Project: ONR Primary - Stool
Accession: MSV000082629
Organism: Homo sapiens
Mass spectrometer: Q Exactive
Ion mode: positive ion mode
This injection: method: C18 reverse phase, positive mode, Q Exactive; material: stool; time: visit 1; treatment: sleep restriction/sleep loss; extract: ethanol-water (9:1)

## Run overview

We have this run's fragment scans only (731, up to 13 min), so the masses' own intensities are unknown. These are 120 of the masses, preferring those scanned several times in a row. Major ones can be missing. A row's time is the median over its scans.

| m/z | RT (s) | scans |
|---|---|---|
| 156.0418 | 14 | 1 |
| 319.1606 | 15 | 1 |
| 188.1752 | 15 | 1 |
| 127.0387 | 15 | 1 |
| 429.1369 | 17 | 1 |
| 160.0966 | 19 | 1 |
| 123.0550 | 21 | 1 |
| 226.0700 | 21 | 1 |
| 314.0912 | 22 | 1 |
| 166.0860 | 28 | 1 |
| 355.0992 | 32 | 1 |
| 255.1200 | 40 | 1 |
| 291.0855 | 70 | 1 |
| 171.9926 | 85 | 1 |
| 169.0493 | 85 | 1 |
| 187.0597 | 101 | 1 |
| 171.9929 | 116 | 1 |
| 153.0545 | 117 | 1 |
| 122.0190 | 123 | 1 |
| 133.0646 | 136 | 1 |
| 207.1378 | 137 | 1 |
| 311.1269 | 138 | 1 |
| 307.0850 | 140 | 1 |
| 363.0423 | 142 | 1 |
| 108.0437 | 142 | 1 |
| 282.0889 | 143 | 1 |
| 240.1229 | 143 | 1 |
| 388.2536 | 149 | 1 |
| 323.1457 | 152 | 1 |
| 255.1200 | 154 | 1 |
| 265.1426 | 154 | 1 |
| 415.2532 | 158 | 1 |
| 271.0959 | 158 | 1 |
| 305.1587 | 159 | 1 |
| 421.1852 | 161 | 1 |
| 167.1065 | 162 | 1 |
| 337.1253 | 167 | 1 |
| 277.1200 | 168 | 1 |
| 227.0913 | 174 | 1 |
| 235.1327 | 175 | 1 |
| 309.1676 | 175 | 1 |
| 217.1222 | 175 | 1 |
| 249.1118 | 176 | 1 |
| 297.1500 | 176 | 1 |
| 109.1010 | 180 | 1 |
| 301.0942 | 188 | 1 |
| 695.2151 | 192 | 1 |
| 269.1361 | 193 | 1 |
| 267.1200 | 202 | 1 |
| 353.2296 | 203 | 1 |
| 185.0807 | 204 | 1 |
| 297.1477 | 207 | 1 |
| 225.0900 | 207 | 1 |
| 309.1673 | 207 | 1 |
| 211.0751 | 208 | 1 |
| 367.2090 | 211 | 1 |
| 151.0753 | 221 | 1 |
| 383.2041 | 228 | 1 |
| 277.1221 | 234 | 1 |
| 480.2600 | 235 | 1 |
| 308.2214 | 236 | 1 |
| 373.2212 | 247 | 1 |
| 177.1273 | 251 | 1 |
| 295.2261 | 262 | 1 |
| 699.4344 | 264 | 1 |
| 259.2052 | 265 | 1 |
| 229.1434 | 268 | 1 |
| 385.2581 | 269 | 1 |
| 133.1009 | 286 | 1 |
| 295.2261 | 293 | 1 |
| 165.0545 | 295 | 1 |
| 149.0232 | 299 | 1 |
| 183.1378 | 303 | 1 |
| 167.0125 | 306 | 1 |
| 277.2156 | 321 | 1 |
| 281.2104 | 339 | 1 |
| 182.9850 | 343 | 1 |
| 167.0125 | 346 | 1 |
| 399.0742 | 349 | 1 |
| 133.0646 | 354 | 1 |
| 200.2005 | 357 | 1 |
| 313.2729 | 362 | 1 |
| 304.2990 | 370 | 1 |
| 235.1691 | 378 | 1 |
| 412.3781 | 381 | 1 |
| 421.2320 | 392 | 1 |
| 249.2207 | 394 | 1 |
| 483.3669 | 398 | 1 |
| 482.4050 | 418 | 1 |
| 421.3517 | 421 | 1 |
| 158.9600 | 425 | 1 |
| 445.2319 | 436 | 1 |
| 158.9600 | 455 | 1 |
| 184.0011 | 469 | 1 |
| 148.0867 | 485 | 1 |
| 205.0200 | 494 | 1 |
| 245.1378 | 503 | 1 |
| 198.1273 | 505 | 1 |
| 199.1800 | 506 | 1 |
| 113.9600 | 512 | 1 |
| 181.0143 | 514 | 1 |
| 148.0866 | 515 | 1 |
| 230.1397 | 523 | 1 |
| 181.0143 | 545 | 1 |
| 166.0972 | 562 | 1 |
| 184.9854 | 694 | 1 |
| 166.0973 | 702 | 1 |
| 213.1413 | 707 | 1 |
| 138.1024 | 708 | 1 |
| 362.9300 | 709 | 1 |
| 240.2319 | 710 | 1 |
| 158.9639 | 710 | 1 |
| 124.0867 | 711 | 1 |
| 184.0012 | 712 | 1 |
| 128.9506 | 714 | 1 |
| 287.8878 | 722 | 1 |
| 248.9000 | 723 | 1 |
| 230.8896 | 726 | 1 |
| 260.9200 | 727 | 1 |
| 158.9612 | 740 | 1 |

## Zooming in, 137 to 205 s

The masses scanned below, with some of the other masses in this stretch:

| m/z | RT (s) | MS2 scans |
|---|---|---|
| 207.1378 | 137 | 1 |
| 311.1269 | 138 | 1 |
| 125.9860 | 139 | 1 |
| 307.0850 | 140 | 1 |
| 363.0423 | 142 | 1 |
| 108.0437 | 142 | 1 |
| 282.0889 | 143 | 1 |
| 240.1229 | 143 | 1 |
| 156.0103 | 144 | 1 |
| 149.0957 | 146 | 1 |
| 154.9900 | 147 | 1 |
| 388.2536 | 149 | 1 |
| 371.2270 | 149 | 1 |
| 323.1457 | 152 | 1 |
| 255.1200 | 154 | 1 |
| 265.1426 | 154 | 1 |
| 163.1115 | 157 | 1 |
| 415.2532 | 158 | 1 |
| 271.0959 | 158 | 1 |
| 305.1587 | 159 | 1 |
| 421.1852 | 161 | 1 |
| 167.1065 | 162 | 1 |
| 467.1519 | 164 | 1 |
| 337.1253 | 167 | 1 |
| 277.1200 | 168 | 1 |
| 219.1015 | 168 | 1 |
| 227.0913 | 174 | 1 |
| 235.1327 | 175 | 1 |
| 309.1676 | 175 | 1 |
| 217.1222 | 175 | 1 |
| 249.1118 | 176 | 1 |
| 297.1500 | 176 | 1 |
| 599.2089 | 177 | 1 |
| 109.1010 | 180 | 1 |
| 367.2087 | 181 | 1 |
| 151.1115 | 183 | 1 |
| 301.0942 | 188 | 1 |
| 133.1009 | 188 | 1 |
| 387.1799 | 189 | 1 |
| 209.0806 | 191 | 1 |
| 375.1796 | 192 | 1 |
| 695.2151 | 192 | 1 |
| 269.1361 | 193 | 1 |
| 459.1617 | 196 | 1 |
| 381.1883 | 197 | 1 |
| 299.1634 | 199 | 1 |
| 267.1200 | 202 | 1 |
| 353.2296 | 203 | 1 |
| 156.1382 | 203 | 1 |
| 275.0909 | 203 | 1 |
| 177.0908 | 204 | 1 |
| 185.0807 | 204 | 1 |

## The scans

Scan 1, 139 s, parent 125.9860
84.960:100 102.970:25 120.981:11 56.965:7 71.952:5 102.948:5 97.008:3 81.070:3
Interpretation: Reads as calcium adduct ion (CaC3H4NO2+). (p = 0.65)

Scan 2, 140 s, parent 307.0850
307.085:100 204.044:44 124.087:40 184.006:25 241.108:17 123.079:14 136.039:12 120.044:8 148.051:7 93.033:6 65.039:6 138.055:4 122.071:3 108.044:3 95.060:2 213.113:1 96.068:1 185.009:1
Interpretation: Likely Cc1cc(C)nc(NS(=O)(=O)c2ccc(NC=O)cc2)n1 (C13H14N4O3S, [M+H]+). (p = 0.73). Class: Benzene and substituted derivatives.
Candidates for C13H14N4O3S [M+H]+, with the chance of each:
  Cc1cc(C)nc(NS(=O)(=O)c2ccc(NC=O)cc2)n1: 0.73
  something else: 0.27
Peaks:
  65.039 C5H5+
  93.033 C6H5O+
  95.060 C5H7N2+
  108.044 C6H6NO+ (loss of C7H9N3O2S)
  120.044 C7H6NO+ (loss of C6H9N3O2S)
  122.071 C6H8N3+ (loss of C7H7NO3S)
  123.079 C6H9N3+•
  124.087 C6H10N3+ (loss of C7H5NO3S)
  136.039 C7H6NO2+ (loss of C6H9N3OS)
  138.055 C7H8NO2+ (loss of C6H7N3OS)
  148.051 C7H6N3O+ (loss of C6H9NO2S)
  184.006 C7H6NO3S+ (loss of C6H9N3)
  204.044 C6H10N3O3S+ (loss of C7H5N)
  241.108 C13H13N4O+ (loss of H2O2S)
  307.085 precursor

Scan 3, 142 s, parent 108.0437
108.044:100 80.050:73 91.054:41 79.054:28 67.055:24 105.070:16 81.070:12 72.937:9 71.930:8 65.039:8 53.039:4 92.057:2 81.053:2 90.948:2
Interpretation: Composition C6H6NO+; not identified further.

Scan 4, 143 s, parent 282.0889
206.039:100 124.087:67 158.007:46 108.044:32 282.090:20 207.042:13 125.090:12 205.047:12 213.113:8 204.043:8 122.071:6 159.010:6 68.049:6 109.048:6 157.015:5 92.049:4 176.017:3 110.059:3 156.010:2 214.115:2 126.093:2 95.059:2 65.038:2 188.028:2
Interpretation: By mass alone: 124.087 C6H10N3+, 122.071 C6H8N3+, 108.044 C6H6NO+, 68.049 C4H6N+.

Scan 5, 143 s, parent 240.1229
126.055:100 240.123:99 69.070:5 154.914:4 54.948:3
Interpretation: Tentative composition C12H18NO4+. (p = 0.81).
Candidates for C12H17NO4 [M+H]+, with the chance of each:
  CCC(C)C(C(=O)O)n1ccc(=O)c(O)c1C: 0.12
  2-(3-hydroxy-2-methyl-4-oxo-1-pyridinyl)hexanoic acid, CCCCC(C(=O)O)n1ccc(=O)c(O)c1C: 0.04
  something else: 0.84
Peaks:
  69.070 C5H9+ (loss of C7H9NO4)
  126.055 C6H8NO2+ (loss of C6H10O2)
  240.123 precursor

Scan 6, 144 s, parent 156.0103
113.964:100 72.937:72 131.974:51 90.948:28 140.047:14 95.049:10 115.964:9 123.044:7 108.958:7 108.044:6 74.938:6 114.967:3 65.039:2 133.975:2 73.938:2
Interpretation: Reads as iron adduct ion (FeC5H10NO+). (p = 0.97)

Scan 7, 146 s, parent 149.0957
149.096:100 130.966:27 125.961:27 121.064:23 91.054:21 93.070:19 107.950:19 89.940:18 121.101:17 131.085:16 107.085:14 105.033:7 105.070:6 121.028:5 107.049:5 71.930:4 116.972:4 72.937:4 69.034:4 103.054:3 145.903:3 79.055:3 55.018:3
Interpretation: Composition C10H13O+; not identified further. (p = 1.00).
Peaks:
  55.018 C3H3O+ (loss of C7H10)
  69.034 C4H5O+ (loss of C6H8)
  79.055 C6H7+ (loss of C4H6O)
  91.054 C7H7+ (loss of C3H6O)
  93.070 C7H9+ (loss of C3H4O)
  103.054 C8H7+ (loss of C2H6O)
  105.033 C7H5O+ (loss of C3H8)
  105.070 C8H9+ (loss of C2H4O)
  107.049 C7H7O+ (loss of C3H6)
  107.085 C8H11+ (loss of C2H2O)
  121.064 C8H9O+ (loss of C2H4)
  121.101 C9H13+ (loss of CO)
  131.085 C10H11+ (loss of H2O)
  149.096 precursor

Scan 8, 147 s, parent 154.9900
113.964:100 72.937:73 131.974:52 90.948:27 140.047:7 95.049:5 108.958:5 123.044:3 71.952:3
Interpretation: Likely inorganic or metal-containing ion. (p = 0.80)

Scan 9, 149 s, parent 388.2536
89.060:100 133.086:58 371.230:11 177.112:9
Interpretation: Best structure, with high confidence: Octaethylene glycol, OCCOCCOCCOCCOCCOCCOCCOCCO (C16H34O9, [M+NH4]+). (p = 0.91). Class: Organooxygen compounds.
Candidates for C16H34O9 [M+NH4]+, with the chance of each:
  Octaethylene glycol, OCCOCCOCCOCCOCCOCCOCCOCCO: 0.91
  something else: 0.09
Peaks:
  89.060 C4H9O2+
  133.086 C6H13O3+
  177.112 C8H17O4+

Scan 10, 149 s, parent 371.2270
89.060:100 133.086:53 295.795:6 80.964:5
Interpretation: Comes out with scan 9, and together they fit one molecule, C16H34O9, as [M+NH4]+ there and [M+H]+ here. So this ion is probably C16H35O9+.
Peaks:
  89.060 C4H9O2+
  133.086 C6H13O3+

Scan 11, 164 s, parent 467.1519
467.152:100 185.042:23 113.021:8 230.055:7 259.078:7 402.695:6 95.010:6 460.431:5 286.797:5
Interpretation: C20H28NaO11+; most likely C20H28O11 as [M+Na]+. No structure assigned. (p = 0.92).
Candidates for C20H28O11 [M+Na]+, with the chance of each:
  COC(=O)C=Cc1ccc(OC(CO)COC2OC(CO)C(O)C(O)C2O)c(OC)c1 (in silico): 0.11
  something else: 0.89
Peaks:
  95.010 C3H4NaO2+
  113.021 C3H6NaO3+
  185.042 C6H10NaO5+
  230.055 C11H11NaO4+•
  259.078 C9H16NaO7+
  467.152 precursor

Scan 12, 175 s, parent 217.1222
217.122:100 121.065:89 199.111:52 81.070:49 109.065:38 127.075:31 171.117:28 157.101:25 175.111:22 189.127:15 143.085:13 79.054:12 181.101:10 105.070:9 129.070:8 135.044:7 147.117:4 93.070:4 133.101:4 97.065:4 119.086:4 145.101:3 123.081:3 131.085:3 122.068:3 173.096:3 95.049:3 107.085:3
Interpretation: Composition C14H17O2+; not identified further. (p = 0.99).
Peaks:
  79.054 C6H7+ (loss of C8H10O2)
  81.070 C6H9+ (loss of C8H8O2)
  93.070 C7H9+ (loss of C7H8O2)
  97.065 C6H9O+ (loss of C8H8O)
  105.070 C8H9+ (loss of C6H8O2)
  109.065 C7H9O+ (loss of C7H8O)
  121.065 C8H9O+ (loss of C6H8O)
  127.075 C7H11O2+ (loss of C7H6)
  129.070 C10H9+ (loss of C4H8O2)
  133.101 C10H13+ (loss of C4H4O2)
  135.044 C8H7O2+ (loss of C6H10)
  143.085 C11H11+ (loss of C3H6O2)
  147.117 C11H15+ (loss of C3H2O2)
  157.101 C12H13+ (loss of C2H4O2)
  171.117 C13H15+ (loss of CH2O2)
  175.111 C12H15O+ (loss of C2H2O)
  181.101 C14H13+ (loss of 2 H2O)
  189.127 C13H17O+ (loss of CO)
  199.111 C14H15O+ (loss of H2O)
  217.122 precursor

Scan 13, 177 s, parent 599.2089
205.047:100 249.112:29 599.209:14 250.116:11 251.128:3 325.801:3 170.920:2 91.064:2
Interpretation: C29H36NaO12+; most likely C29H36O12 as [M+Na]+. No structure assigned. (p = 0.97).
Peaks:
  205.047 C9H10NaO4+
  249.112 C14H17O4+
  599.209 precursor

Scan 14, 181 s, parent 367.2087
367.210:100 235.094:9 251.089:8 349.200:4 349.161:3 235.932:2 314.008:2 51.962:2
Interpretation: C18H32NaO6+; most likely C18H32O6 as [M+Na]+. No structure assigned. (p = 0.96).
Peaks:
  235.094 C11H16NaO4+ (loss of C7H16O2)
  251.089 C11H16NaO5+ (loss of C7H16O)
  367.210 precursor

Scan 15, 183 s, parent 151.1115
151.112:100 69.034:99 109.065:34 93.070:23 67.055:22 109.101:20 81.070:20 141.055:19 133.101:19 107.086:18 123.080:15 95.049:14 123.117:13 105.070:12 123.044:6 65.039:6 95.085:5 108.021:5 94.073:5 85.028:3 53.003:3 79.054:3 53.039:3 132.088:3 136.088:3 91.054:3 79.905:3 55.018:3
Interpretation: Composition C10H15O+; not identified further. (p = 1.00).
Peaks:
  65.039 C5H5+ (loss of C5H10O)
  67.055 C5H7+ (loss of C5H8O)
  69.034 C4H5O+ (loss of C6H10)
  81.070 C6H9+ (loss of C4H6O)
  93.070 C7H9+ (loss of C3H6O)
  95.049 C6H7O+ (loss of C4H8)
  95.085 C7H11+ (loss of C3H4O)
  105.070 C8H9+ (loss of C2H6O)
  107.086 C8H11+ (loss of C2H4O)
  109.065 C7H9O+ (loss of C3H6)
  109.101 C8H13+ (loss of C2H2O)
  123.080 C8H11O+ (loss of C2H4)
  123.117 C9H15+ (loss of CO)
  133.101 C10H13+ (loss of H2O)
  151.112 precursor

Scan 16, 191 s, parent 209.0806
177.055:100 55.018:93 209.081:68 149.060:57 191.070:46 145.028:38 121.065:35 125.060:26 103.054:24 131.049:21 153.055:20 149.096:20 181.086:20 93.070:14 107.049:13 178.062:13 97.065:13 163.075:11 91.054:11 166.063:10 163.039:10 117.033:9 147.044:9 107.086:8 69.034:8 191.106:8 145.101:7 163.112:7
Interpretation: Tentative: Sinapaldehyde (C11H12O4, [M+H]+), c1c(C=CC=O)cc(OC)c(O)c1OC, or a close isomer. Belongs to Benzenoids / Phenols.
Peaks:
  55.018 C3H3O+ (loss of C8H10O3)
  91.054 C7H7+ (loss of C4H6O4)
  93.070 C7H9+ (loss of C4H4O4)
  103.054 C8H7+ (loss of C3H6O4)
  107.049 C7H7O+ (loss of C4H6O3)
  117.033 C8H5O+ (loss of C3H8O3)
  121.065 C8H9O+ (loss of C3H4O3)
  131.049 C9H7O+ (loss of C2H6O3)
  145.028 C9H5O2+
  147.044 C9H7O2+ (loss of C2H6O2)
  149.060 C9H9O2+ (loss of C2H4O2)
  153.055 C8H9O3+ (loss of C3H4O)
  177.055 C10H9O3+ (loss of CH4O)
  178.062 C10H10O3+•
  191.070 C11H11O3+ (loss of H2O)
  209.081 precursor

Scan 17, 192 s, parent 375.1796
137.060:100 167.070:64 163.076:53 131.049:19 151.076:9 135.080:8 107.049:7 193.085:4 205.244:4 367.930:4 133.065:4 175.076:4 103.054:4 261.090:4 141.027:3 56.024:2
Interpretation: Composition C21H27O6+; not identified further. (p = 1.00).
Candidates, with the chance of each:
  COc1cc(CC(CO)C(CO)Cc2cc(OC)c(O)c(OC)c2)ccc1O as [M+H-H2O]+: 0.18
  COc1cc(CC2COCC2Cc2cc(OC)c(O)c(OC)c2)ccc1O as [M+H]+ (in silico): 0.04
  something else: 0.78
Peaks:
  107.049 C7H7O+
  131.049 C9H7O+
  135.080 C9H11O+
  137.060 C8H9O2+
  151.076 C9H11O2+
  163.076 C10H11O2+
  167.070 C9H11O3+
  193.085 C11H13O3+ (loss of C10H14O3)

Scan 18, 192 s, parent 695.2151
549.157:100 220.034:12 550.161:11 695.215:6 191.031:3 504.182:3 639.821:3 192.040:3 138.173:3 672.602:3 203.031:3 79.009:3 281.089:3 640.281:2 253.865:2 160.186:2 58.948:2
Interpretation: Tentative composition C30H40NaO17+. (p = 0.76).
Peaks:
  220.034 C9H9NaO5+•
  549.157 C24H30NaO13+ (loss of C6H10O4)
  695.215 precursor

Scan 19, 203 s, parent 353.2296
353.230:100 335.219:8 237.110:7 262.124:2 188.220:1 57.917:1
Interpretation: Tentative composition C18H34NaO5+. (p = 0.68).
Peaks:
  237.110 C11H18NaO4+ (loss of C7H16O)
  335.219 C18H32NaO4+ (loss of H2O)
  353.230 precursor

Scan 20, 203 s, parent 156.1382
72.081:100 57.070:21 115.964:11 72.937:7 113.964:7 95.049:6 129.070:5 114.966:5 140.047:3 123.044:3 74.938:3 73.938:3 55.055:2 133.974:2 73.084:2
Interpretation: C9H18NO+; most likely C9H17NO as [M+H]+. No structure assigned. (p = 0.82).
Peaks:
  57.070 C4H9+ (loss of C5H9NO)
  72.081 C4H10N+ (loss of C5H8O)

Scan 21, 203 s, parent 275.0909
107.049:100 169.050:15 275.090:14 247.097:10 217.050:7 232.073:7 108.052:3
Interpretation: Likely phloretin, O=C(CCc1ccc(O)cc1)c1c(O)cc(O)cc1O (C15H14O5, [M+H]+). (p = 0.75).
Candidates for C15H14O5 [M+H]+, with the chance of each:
  phloretin, O=C(CCc1ccc(O)cc1)c1c(O)cc(O)cc1O: 0.75
  something else: 0.25
Peaks:
  107.049 C7H7O+ hydroxybenzyl
  169.050 C8H9O4+ (loss of C7H6O)
  217.050 C12H9O4+ (loss of C3H6O)
  247.097 C14H15O4+ (loss of CO)
  275.090 precursor

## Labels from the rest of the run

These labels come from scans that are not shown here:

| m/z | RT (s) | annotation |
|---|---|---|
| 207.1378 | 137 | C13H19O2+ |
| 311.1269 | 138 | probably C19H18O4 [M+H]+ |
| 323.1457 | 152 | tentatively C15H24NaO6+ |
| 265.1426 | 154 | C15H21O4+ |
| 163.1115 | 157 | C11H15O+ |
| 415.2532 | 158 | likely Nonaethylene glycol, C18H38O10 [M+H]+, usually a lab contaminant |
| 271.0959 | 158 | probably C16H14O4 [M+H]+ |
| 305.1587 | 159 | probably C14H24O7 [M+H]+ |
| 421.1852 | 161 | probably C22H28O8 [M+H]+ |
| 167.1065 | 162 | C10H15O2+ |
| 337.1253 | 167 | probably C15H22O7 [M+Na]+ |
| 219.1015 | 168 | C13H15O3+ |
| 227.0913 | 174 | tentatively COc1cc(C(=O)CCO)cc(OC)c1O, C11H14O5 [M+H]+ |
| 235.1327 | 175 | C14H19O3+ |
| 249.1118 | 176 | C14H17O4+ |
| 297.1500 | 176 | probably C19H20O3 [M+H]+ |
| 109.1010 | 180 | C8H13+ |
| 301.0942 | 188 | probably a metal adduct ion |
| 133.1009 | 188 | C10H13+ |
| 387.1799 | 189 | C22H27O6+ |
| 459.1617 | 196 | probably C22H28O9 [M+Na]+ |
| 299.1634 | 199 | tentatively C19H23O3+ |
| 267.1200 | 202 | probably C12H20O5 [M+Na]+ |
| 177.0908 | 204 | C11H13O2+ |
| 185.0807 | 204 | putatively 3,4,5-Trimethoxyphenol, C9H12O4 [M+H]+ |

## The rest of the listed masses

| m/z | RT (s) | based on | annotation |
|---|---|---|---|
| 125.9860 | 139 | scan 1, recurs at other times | probably a calcium adduct ion (perhaps background, or a peak's tail) |
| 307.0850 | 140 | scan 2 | likely Cc1cc(C)nc(NS(=O)(=O)c2ccc(NC=O)cc2)n1, C13H14N4O3S [M+H]+ |
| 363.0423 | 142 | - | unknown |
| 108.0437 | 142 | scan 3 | probably C6H6NO+ |
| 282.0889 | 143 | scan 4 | unknown |
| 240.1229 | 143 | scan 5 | tentatively C12H18NO4+ |
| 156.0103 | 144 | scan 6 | probably an iron adduct ion |
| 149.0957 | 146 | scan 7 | C10H13O+ |
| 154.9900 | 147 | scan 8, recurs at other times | probably an inorganic or metal-containing ion (perhaps background, or a peak's tail) |
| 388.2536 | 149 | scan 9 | Octaethylene glycol, C16H34O9 [M+NH4]+, usually a lab contaminant |
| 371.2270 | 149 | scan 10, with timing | probably [M+H]+ of the molecule that gives 388.2536 (Octaethylene glycol), usually a lab contaminant |
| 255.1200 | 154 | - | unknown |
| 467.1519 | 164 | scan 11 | probably C20H28O11 [M+Na]+ |
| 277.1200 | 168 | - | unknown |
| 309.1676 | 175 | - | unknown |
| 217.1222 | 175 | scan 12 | C14H17O2+ |
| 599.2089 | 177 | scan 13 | probably C29H36O12 [M+Na]+ |
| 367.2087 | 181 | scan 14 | probably C18H32O6 [M+Na]+ |
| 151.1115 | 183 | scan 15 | C10H15O+ |
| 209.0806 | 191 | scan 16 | tentatively Sinapaldehyde or an isomer, C11H12O4 [M+H]+ |
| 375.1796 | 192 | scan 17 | C21H27O6+ |
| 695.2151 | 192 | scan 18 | tentatively C30H40NaO17+ |
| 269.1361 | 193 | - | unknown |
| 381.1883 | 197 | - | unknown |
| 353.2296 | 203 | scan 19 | tentatively C18H34NaO5+ |
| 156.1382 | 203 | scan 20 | probably C9H17NO [M+H]+ |
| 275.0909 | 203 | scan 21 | likely phloretin, C15H14O5 [M+H]+ |

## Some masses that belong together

- At 149 s, 2 masses probably come from one molecule, Octaethylene glycol (C16H34O9), usually a lab contaminant: 388.2536 [M+NH4]+ and 371.2270 [M+H]+.